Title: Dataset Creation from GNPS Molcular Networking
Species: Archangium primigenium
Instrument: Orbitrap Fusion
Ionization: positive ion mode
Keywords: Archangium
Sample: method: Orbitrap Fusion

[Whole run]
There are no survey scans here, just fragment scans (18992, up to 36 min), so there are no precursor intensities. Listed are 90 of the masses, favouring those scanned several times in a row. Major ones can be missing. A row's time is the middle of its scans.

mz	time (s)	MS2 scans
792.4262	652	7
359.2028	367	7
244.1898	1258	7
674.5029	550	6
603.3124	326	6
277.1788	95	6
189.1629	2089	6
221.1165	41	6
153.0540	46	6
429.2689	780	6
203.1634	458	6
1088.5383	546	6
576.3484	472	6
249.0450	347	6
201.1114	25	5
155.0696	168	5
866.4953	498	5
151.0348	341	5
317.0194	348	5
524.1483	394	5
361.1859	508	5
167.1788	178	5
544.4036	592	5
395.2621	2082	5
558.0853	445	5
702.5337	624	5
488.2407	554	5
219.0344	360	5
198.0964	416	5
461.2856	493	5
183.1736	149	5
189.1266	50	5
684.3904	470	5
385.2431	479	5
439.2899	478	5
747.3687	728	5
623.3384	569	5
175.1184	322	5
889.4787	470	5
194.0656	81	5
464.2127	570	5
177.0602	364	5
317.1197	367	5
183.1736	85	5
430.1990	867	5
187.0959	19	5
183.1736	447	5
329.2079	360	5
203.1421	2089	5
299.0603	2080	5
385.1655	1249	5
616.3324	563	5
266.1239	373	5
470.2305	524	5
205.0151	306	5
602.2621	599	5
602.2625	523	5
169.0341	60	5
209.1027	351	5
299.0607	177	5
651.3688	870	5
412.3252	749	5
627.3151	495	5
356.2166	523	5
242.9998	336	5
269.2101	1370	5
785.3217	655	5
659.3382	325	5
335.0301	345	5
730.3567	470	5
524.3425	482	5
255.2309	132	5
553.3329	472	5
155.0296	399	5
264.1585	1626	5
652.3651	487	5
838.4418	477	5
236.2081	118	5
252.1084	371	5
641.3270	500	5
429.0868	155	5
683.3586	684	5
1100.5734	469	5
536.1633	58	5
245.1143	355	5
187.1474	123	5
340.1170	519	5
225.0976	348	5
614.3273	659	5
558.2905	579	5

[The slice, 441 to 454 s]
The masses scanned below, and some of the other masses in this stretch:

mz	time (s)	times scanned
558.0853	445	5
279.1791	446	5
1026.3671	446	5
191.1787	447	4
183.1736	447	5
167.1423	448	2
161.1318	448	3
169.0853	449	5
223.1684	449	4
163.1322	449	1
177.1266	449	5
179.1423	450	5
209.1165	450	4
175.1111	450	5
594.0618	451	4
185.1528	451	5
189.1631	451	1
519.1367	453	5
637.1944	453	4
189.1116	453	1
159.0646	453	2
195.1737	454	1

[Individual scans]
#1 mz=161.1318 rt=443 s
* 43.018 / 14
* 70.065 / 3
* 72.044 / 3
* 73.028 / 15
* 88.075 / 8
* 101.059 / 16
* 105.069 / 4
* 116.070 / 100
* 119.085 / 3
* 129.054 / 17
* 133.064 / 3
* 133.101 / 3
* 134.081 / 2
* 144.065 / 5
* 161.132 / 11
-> Ion formula C12H17+; adduct and structure open. Another ion of the same compound would help confirm this. Some main peaks are unassigned, so the spectrum may be mixed.

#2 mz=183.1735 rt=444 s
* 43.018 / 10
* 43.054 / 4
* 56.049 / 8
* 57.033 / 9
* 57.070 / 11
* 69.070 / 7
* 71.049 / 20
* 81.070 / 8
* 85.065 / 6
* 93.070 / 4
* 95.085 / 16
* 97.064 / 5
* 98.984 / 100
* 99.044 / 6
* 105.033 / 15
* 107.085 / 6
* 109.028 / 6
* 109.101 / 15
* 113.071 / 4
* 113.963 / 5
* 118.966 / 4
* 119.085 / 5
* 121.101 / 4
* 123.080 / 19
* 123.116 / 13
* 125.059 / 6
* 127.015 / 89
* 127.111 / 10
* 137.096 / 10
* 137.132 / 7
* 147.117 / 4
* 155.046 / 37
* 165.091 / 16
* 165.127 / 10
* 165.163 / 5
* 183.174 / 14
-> Likely formula C12H22O ([M+H]+, ion C12H23O+). Some main peaks are unassigned, so the spectrum may be mixed.

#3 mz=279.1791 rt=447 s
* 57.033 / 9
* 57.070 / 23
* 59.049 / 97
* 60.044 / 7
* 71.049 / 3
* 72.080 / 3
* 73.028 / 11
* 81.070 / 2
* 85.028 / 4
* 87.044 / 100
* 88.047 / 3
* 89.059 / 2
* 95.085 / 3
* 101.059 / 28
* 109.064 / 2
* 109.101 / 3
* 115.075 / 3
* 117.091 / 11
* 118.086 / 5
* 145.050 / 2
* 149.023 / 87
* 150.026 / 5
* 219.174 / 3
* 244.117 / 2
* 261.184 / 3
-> Ion formula C13H27O6+; adduct and structure open. (p = 0.91).
Fragment ions: 57.033 = C3H5O+ | 57.070 = C4H9+ | 59.049 = C3H7O+ | 73.028 = C3H5O2+ | 87.044 = C4H7O2+ | 101.059 = C5H9O2+ | 117.091 = C6H13O2+

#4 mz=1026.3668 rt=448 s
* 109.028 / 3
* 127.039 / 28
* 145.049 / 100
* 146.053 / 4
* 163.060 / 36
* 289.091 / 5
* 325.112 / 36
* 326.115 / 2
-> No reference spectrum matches. No formula scored well. Fragments with one fitting formula: 163.060 C6H11O5+, 145.049 C6H9O4+, 127.039 C6H7O3+. Possible markers: 163.060 (hexose oxonium).

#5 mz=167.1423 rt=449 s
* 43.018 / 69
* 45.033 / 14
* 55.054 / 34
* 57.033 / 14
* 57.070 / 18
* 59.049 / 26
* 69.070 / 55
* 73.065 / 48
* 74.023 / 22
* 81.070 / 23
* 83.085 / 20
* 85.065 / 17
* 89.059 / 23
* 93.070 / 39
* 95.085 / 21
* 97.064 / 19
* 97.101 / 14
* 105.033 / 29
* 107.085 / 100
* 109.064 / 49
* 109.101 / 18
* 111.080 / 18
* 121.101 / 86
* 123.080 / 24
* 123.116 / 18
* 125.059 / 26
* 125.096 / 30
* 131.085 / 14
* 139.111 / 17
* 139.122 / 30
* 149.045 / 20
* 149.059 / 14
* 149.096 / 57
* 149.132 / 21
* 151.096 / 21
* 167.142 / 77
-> Ion formula C11H19O+; adduct and structure open. (p = 1.00).
Fragment ions: 43.018 = C2H3O+ | 45.033 = C2H5O+ | 55.054 = C4H7+ | 57.033 = C3H5O+ | 57.070 = C4H9+ | 59.049 = C3H7O+ | 69.070 = C5H9+ | 73.065 = C4H9O+ | 81.070 = C6H9+ | 83.085 = C6H11+ | 85.065 = C5H9O+ | 93.070 = C7H9+ | 95.085 = C7H11+ | 97.064 = C6H9O+ | 97.101 = C7H13+ | 107.085 = C8H11+ | 109.064 = C7H9O+ | 109.101 = C8H13+ | 111.080 = C7H11O+ | 121.101 = C9H13+ | 123.080 = C8H11O+ | 123.116 = C9H15+ | 125.096 = C8H13O+ | 139.111 = C9H15O+ | 149.132 = C11H17+ | 167.142 = C11H19O+ precursor

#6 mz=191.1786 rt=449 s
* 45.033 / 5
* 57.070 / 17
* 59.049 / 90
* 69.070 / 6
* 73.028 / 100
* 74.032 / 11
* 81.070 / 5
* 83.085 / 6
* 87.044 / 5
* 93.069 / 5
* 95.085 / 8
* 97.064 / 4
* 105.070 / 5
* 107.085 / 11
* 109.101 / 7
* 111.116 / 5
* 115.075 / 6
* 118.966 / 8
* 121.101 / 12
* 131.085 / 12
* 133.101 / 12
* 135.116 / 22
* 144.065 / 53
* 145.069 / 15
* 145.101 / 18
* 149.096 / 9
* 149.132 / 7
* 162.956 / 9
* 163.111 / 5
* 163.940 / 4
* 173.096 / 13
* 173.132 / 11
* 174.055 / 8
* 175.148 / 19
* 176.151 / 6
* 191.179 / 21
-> Ion formula C14H23+; adduct and structure open. Another ion of the same compound would help confirm this. Some main peaks are unassigned, so the spectrum may be mixed.

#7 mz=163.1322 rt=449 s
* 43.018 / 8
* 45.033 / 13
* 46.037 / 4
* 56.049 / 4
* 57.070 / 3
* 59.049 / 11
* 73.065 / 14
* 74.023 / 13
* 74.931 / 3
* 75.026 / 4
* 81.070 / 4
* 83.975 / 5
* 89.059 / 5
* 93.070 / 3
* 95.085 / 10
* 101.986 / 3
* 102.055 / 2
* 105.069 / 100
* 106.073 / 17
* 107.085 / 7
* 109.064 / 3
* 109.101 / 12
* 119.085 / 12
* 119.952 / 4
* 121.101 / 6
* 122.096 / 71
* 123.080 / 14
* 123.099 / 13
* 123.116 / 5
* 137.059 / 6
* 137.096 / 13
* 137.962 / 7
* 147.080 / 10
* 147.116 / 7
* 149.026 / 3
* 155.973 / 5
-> Best ion formula, uncertain: C8H19O3+. Some main peaks are unassigned, so the spectrum may be mixed.

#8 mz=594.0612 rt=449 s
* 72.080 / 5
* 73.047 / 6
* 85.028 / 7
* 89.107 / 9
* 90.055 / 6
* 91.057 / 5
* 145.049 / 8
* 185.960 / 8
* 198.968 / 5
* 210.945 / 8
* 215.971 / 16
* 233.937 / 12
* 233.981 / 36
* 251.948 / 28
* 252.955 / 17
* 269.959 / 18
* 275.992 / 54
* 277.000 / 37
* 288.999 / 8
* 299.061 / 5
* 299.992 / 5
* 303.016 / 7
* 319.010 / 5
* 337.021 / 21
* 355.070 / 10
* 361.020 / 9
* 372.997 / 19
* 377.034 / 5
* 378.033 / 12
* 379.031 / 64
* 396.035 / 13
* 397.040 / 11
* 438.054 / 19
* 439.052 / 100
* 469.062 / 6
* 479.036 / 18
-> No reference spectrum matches. No formula scored well. Fragments with one fitting formula: 145.049 C6H9O4+, 90.055 C3H8NO2+, 89.107 C4H13N2+, 85.028 C4H5O2+.

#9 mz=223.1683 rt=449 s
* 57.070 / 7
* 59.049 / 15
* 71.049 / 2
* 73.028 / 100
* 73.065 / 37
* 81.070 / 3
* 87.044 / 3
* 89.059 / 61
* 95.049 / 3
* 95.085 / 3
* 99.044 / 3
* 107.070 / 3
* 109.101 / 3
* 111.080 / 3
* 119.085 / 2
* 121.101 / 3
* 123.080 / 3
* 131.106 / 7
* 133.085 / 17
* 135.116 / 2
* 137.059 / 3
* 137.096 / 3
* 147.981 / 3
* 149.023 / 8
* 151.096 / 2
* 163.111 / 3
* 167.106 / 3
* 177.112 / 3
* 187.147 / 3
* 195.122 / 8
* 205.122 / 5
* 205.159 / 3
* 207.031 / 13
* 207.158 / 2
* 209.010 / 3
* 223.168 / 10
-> Likely formula C14H22O2 ([M+H]+, ion C14H23O2+). (p = 0.96).
Fragment ions: 57.070 = C4H9+ | 59.049 = C3H7O+ | 73.028 = C3H5O2+ | 73.065 = C4H9O+ | 131.106 = C7H15O2+ | 223.168 = C14H23O2+ precursor

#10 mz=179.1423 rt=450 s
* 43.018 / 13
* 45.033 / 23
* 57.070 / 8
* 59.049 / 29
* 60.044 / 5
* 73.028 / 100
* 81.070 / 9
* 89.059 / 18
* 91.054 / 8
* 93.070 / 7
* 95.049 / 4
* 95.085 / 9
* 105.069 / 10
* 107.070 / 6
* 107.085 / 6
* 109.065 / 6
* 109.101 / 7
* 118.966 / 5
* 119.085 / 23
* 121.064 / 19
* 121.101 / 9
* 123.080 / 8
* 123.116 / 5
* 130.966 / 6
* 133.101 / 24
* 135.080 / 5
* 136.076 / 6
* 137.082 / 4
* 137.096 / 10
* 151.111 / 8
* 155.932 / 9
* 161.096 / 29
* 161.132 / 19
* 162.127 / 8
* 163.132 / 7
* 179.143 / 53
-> Likely formula C12H18O ([M+H]+, ion C12H19O+). (p = 0.92).
Fragment ions: 43.018 = C2H3O+ | 45.033 = C2H5O+ | 57.070 = C4H9+ | 59.049 = C3H7O+ | 81.070 = C6H9+ | 91.054 = C7H7+ | 93.070 = C7H9+ | 95.049 = C6H7O+ | 95.085 = C7H11+ | 105.069 = C8H9+ | 107.085 = C8H11+ | 109.065 = C7H9O+ | 109.101 = C8H13+ | 119.085 = C9H11+ | 121.064 = C8H9O+ | 121.101 = C9H13+ | 123.080 = C8H11O+ | 123.116 = C9H15+ | 133.101 = C10H13+ | 135.080 = C9H11O+ | 137.096 = C9H13O+ | 151.111 = C10H15O+ | 161.132 = C12H17+ | 179.143 = C12H19O+ precursor

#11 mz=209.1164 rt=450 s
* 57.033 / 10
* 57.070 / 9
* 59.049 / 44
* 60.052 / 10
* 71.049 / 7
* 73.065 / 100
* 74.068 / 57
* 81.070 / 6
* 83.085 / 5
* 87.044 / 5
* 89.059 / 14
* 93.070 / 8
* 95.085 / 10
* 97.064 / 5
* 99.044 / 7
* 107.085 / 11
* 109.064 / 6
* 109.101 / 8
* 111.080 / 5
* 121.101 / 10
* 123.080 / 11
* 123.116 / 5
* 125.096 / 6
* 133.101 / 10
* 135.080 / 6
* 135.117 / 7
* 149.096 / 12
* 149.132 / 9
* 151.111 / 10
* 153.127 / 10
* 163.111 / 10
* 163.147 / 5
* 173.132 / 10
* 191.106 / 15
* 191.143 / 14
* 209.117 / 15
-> Likely formula C12H16O3 ([M+H]+, ion C12H17O3+). (p = 0.86).
Fragment ions: 57.033 = C3H5O+ | 57.070 = C4H9+ | 59.049 = C3H7O+ | 71.049 = C4H7O+ | 73.065 = C4H9O+ | 81.070 = C6H9+ | 83.085 = C6H11+ | 87.044 = C4H7O2+ | 93.070 = C7H9+ | 95.085 = C7H11+ | 97.064 = C6H9O+ | 99.044 = C5H7O2+ | 107.085 = C8H11+ | 109.064 = C7H9O+ | 109.101 = C8H13+ | 111.080 = C7H11O+ | 121.101 = C9H13+ | 123.080 = C8H11O+ | 123.116 = C9H15+ | 125.096 = C8H13O+ | 133.101 = C10H13+ | 135.080 = C9H11O+ | 135.117 = C10H15+ | 149.096 = C10H13O+ | 151.111 = C10H15O+ | 153.127 = C10H17O+ | 163.111 = C11H15O+ | 191.106 = C12H15O2+ | 209.117 = C12H17O3+ precursor

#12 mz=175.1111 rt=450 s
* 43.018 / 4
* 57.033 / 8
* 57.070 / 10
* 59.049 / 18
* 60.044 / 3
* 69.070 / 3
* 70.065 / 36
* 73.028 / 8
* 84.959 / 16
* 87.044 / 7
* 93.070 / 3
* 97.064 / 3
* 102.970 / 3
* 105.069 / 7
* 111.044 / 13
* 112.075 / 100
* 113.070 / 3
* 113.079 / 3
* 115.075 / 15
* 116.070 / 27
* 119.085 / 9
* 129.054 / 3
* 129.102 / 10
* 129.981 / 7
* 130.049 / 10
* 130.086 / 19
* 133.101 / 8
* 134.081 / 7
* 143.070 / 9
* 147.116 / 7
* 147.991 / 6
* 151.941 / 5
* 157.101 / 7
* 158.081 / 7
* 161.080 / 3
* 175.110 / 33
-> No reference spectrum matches. No formula scored well. Fragments with one fitting formula: 157.101 C12H13+, 147.116 C11H15+, 133.101 C10H13+, 119.085 C9H11+, 105.069 C8H9+, 59.049 C3H7O+, 57.070 C4H9+, 57.033 C3H5O+.

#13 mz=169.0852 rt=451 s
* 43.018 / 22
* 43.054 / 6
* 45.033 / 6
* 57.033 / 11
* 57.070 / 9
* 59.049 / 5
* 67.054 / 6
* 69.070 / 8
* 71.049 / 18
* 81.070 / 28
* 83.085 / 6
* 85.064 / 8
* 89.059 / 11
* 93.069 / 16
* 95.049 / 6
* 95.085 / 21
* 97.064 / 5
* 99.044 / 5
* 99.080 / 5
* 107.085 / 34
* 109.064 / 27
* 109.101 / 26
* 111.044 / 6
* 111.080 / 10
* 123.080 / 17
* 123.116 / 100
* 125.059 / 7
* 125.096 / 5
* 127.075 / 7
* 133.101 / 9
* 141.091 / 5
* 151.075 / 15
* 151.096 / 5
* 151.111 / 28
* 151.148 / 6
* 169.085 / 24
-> Likely formula C9H12O3 ([M+H]+, ion C9H13O3+). (p = 0.94).
Fragment ions: 43.018 = C2H3O+ | 43.054 = C3H7+ | 45.033 = C2H5O+ | 57.033 = C3H5O+ | 57.070 = C4H9+ | 59.049 = C3H7O+ | 67.054 = C5H7+ | 69.070 = C5H9+ | 71.049 = C4H7O+ | 81.070 = C6H9+ | 83.085 = C6H11+ | 85.064 = C5H9O+ | 89.059 = C4H9O2+ | 93.069 = C7H9+ | 95.049 = C6H7O+ | 95.085 = C7H11+ | 97.064 = C6H9O+ | 99.044 = C5H7O2+ | 99.080 = C6H11O+ | 107.085 = C8H11+ | 109.064 = C7H9O+ | 111.044 = C6H7O2+ | 111.080 = C7H11O+ | 123.080 = C8H11O+ | 125.059 = C7H9O2+ | 125.096 = C8H13O+ | 127.075 = C7H11O2+ | 141.091 = C8H13O2+ | 151.075 = C9H11O2+ | 169.085 = C9H13O3+ precursor

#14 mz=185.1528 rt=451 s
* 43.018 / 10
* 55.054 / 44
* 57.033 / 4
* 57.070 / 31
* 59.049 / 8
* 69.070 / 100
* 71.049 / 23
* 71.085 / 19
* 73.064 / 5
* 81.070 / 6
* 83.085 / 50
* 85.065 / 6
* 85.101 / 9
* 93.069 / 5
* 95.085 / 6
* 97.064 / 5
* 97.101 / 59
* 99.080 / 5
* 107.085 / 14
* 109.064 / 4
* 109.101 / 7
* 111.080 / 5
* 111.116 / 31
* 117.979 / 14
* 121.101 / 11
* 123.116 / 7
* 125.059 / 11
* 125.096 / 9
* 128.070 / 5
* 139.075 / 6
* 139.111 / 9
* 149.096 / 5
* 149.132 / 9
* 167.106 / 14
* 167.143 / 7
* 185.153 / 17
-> Likely formula C11H20O2 ([M+H]+, ion C11H21O2+). (p = 0.86).
Fragment ions: 43.018 = C2H3O+ | 55.054 = C4H7+ | 57.033 = C3H5O+ | 57.070 = C4H9+ | 59.049 = C3H7O+ | 69.070 = C5H9+ | 71.049 = C4H7O+ | 71.085 = C5H11+ | 73.064 = C4H9O+ | 81.070 = C6H9+ | 83.085 = C6H11+ | 85.065 = C5H9O+ | 85.101 = C6H13+ | 93.069 = C7H9+ | 95.085 = C7H11+ | 97.064 = C6H9O+ | 97.101 = C7H13+ | 99.080 = C6H11O+ | 107.085 = C8H11+ | 109.101 = C8H13+ | 111.080 = C7H11O+ | 111.116 = C8H15+ | 121.101 = C9H13+ | 123.116 = C9H15+ | 125.096 = C8H13O+ | 139.111 = C9H15O+ | 149.132 = C11H17+ | 167.143 = C11H19O+ | 185.153 = C11H21O2+ precursor

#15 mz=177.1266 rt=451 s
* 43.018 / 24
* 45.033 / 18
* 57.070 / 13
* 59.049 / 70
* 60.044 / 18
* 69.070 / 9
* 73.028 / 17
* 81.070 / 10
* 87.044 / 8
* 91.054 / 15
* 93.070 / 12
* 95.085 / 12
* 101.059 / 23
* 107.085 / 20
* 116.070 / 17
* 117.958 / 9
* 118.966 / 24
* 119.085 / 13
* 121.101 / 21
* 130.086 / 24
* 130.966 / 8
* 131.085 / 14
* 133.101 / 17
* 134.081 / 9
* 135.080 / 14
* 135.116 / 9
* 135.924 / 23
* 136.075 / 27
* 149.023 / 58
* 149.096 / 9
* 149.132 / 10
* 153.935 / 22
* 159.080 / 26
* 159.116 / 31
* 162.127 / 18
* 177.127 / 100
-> Ion formula C12H17O+; adduct and structure open. (p = 0.99).
Fragment ions: 43.018 = C2H3O+ | 45.033 = C2H5O+ | 57.070 = C4H9+ | 59.049 = C3H7O+ | 69.070 = C5H9+ | 81.070 = C6H9+ | 91.054 = C7H7+ | 93.070 = C7H9+ | 95.085 = C7H11+ | 107.085 = C8H11+ | 119.085 = C9H11+ | 121.101 = C9H13+ | 131.085 = C10H11+ | 133.101 = C10H13+ | 135.080 = C9H11O+ | 135.116 = C10H15+ | 149.096 = C10H13O+ | 149.132 = C11H17+ | 159.116 = C12H15+ | 177.127 = C12H17O+ precursor

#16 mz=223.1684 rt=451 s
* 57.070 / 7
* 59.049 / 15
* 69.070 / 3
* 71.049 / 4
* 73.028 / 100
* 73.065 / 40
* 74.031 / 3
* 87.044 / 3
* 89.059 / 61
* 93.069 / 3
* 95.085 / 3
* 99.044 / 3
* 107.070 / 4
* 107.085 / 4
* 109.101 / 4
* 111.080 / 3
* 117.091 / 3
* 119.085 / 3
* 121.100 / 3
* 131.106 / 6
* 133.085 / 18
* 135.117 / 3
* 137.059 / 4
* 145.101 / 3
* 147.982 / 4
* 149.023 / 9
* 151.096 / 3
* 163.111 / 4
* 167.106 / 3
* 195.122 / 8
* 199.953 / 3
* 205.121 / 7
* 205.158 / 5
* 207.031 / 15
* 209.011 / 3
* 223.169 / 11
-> Likely formula C14H22O2 ([M+H]+, ion C14H23O2+). (p = 0.97).
Fragment ions: 57.070 = C4H9+ | 59.049 = C3H7O+ | 73.028 = C3H5O2+ | 73.065 = C4H9O+ | 109.101 = C8H13+ | 131.106 = C7H15O2+ | 137.059 = C8H9O2+ | 205.158 = C14H21O+ | 223.169 = C14H23O2+ precursor

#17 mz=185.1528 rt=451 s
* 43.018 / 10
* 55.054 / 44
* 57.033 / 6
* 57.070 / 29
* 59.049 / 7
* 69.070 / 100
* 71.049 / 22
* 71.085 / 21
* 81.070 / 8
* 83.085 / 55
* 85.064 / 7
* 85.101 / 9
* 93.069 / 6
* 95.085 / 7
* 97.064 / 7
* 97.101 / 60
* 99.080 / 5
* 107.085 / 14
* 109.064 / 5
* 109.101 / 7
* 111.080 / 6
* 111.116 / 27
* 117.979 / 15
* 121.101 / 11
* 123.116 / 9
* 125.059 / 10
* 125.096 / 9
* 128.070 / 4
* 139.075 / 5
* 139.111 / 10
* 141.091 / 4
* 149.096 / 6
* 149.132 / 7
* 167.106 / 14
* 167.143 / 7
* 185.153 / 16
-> Likely formula C11H20O2 ([M+H]+, ion C11H21O2+). (p = 0.86).
Fragment ions: 43.018 = C2H3O+ | 55.054 = C4H7+ | 57.033 = C3H5O+ | 57.070 = C4H9+ | 59.049 = C3H7O+ | 69.070 = C5H9+ | 71.049 = C4H7O+ | 71.085 = C5H11+ | 81.070 = C6H9+ | 83.085 = C6H11+ | 85.064 = C5H9O+ | 85.101 = C6H13+ | 93.069 = C7H9+ | 95.085 = C7H11+ | 97.064 = C6H9O+ | 97.101 = C7H13+ | 99.080 = C6H11O+ | 107.085 = C8H11+ | 109.101 = C8H13+ | 111.080 = C7H11O+ | 111.116 = C8H15+ | 121.101 = C9H13+ | 123.116 = C9H15+ | 125.096 = C8H13O+ | 139.111 = C9H15O+ | 141.091 = C8H13O2+ | 149.132 = C11H17+ | 167.143 = C11H19O+ | 185.153 = C11H21O2+ precursor

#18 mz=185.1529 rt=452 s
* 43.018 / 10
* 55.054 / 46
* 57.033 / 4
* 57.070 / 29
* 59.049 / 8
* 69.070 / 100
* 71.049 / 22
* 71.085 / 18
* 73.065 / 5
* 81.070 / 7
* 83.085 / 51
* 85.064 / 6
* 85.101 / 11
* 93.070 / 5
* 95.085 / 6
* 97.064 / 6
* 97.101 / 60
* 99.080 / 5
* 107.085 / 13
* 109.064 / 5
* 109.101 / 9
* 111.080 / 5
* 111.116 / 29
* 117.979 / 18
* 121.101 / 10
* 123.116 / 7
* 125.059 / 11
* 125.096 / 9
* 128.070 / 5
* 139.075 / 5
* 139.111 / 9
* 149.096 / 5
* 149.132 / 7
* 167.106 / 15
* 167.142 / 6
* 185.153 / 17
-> Likely formula C11H20O2 ([M+H]+, ion C11H21O2+). (p = 0.86).
Fragment ions: 43.018 = C2H3O+ | 55.054 = C4H7+ | 57.033 = C3H5O+ | 57.070 = C4H9+ | 59.049 = C3H7O+ | 69.070 = C5H9+ | 71.049 = C4H7O+ | 71.085 = C5H11+ | 73.065 = C4H9O+ | 81.070 = C6H9+ | 83.085 = C6H11+ | 85.064 = C5H9O+ | 85.101 = C6H13+ | 93.070 = C7H9+ | 95.085 = C7H11+ | 97.064 = C6H9O+ | 97.101 = C7H13+ | 99.080 = C6H11O+ | 107.085 = C8H11+ | 109.101 = C8H13+ | 111.080 = C7H11O+ | 111.116 = C8H15+ | 121.101 = C9H13+ | 123.116 = C9H15+ | 125.096 = C8H13O+ | 139.111 = C9H15O+ | 149.132 = C11H17+ | 167.142 = C11H19O+ | 185.153 = C11H21O2+ precursor

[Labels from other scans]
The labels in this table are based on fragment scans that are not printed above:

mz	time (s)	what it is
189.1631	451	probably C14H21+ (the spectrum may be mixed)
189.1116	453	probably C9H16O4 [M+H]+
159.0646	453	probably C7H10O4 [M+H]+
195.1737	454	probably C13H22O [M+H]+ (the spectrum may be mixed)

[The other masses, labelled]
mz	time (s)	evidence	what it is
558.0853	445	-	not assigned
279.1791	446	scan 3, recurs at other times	C13H27O6+ (perhaps background, or a peak's tail)
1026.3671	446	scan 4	not assigned
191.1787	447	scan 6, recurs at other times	probably C14H23+ (the spectrum may be mixed) (perhaps background, or a peak's tail)
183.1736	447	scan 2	probably C12H22O [M+H]+ (the spectrum may be mixed)
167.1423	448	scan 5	C11H19O+
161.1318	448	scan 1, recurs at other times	probably C12H17+ (the spectrum may be mixed) (perhaps background, or a peak's tail)
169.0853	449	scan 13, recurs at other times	probably C9H12O3 [M+H]+ (perhaps background, or a peak's tail)
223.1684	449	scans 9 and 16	probably C14H22O2 [M+H]+
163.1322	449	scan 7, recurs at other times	tentatively C8H19O3+ (the spectrum may be mixed) (perhaps background, or a peak's tail)
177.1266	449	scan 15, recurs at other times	C12H17O+ (perhaps background, or a peak's tail)
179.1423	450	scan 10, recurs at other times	probably C12H18O [M+H]+ (perhaps background, or a peak's tail)
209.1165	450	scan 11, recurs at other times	probably C12H16O3 [M+H]+ (perhaps background, or a peak's tail)
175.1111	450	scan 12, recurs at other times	not assigned (perhaps background, or a peak's tail)
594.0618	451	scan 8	not assigned
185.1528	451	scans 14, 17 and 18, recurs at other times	probably C11H20O2 [M+H]+ (perhaps background, or a peak's tail)
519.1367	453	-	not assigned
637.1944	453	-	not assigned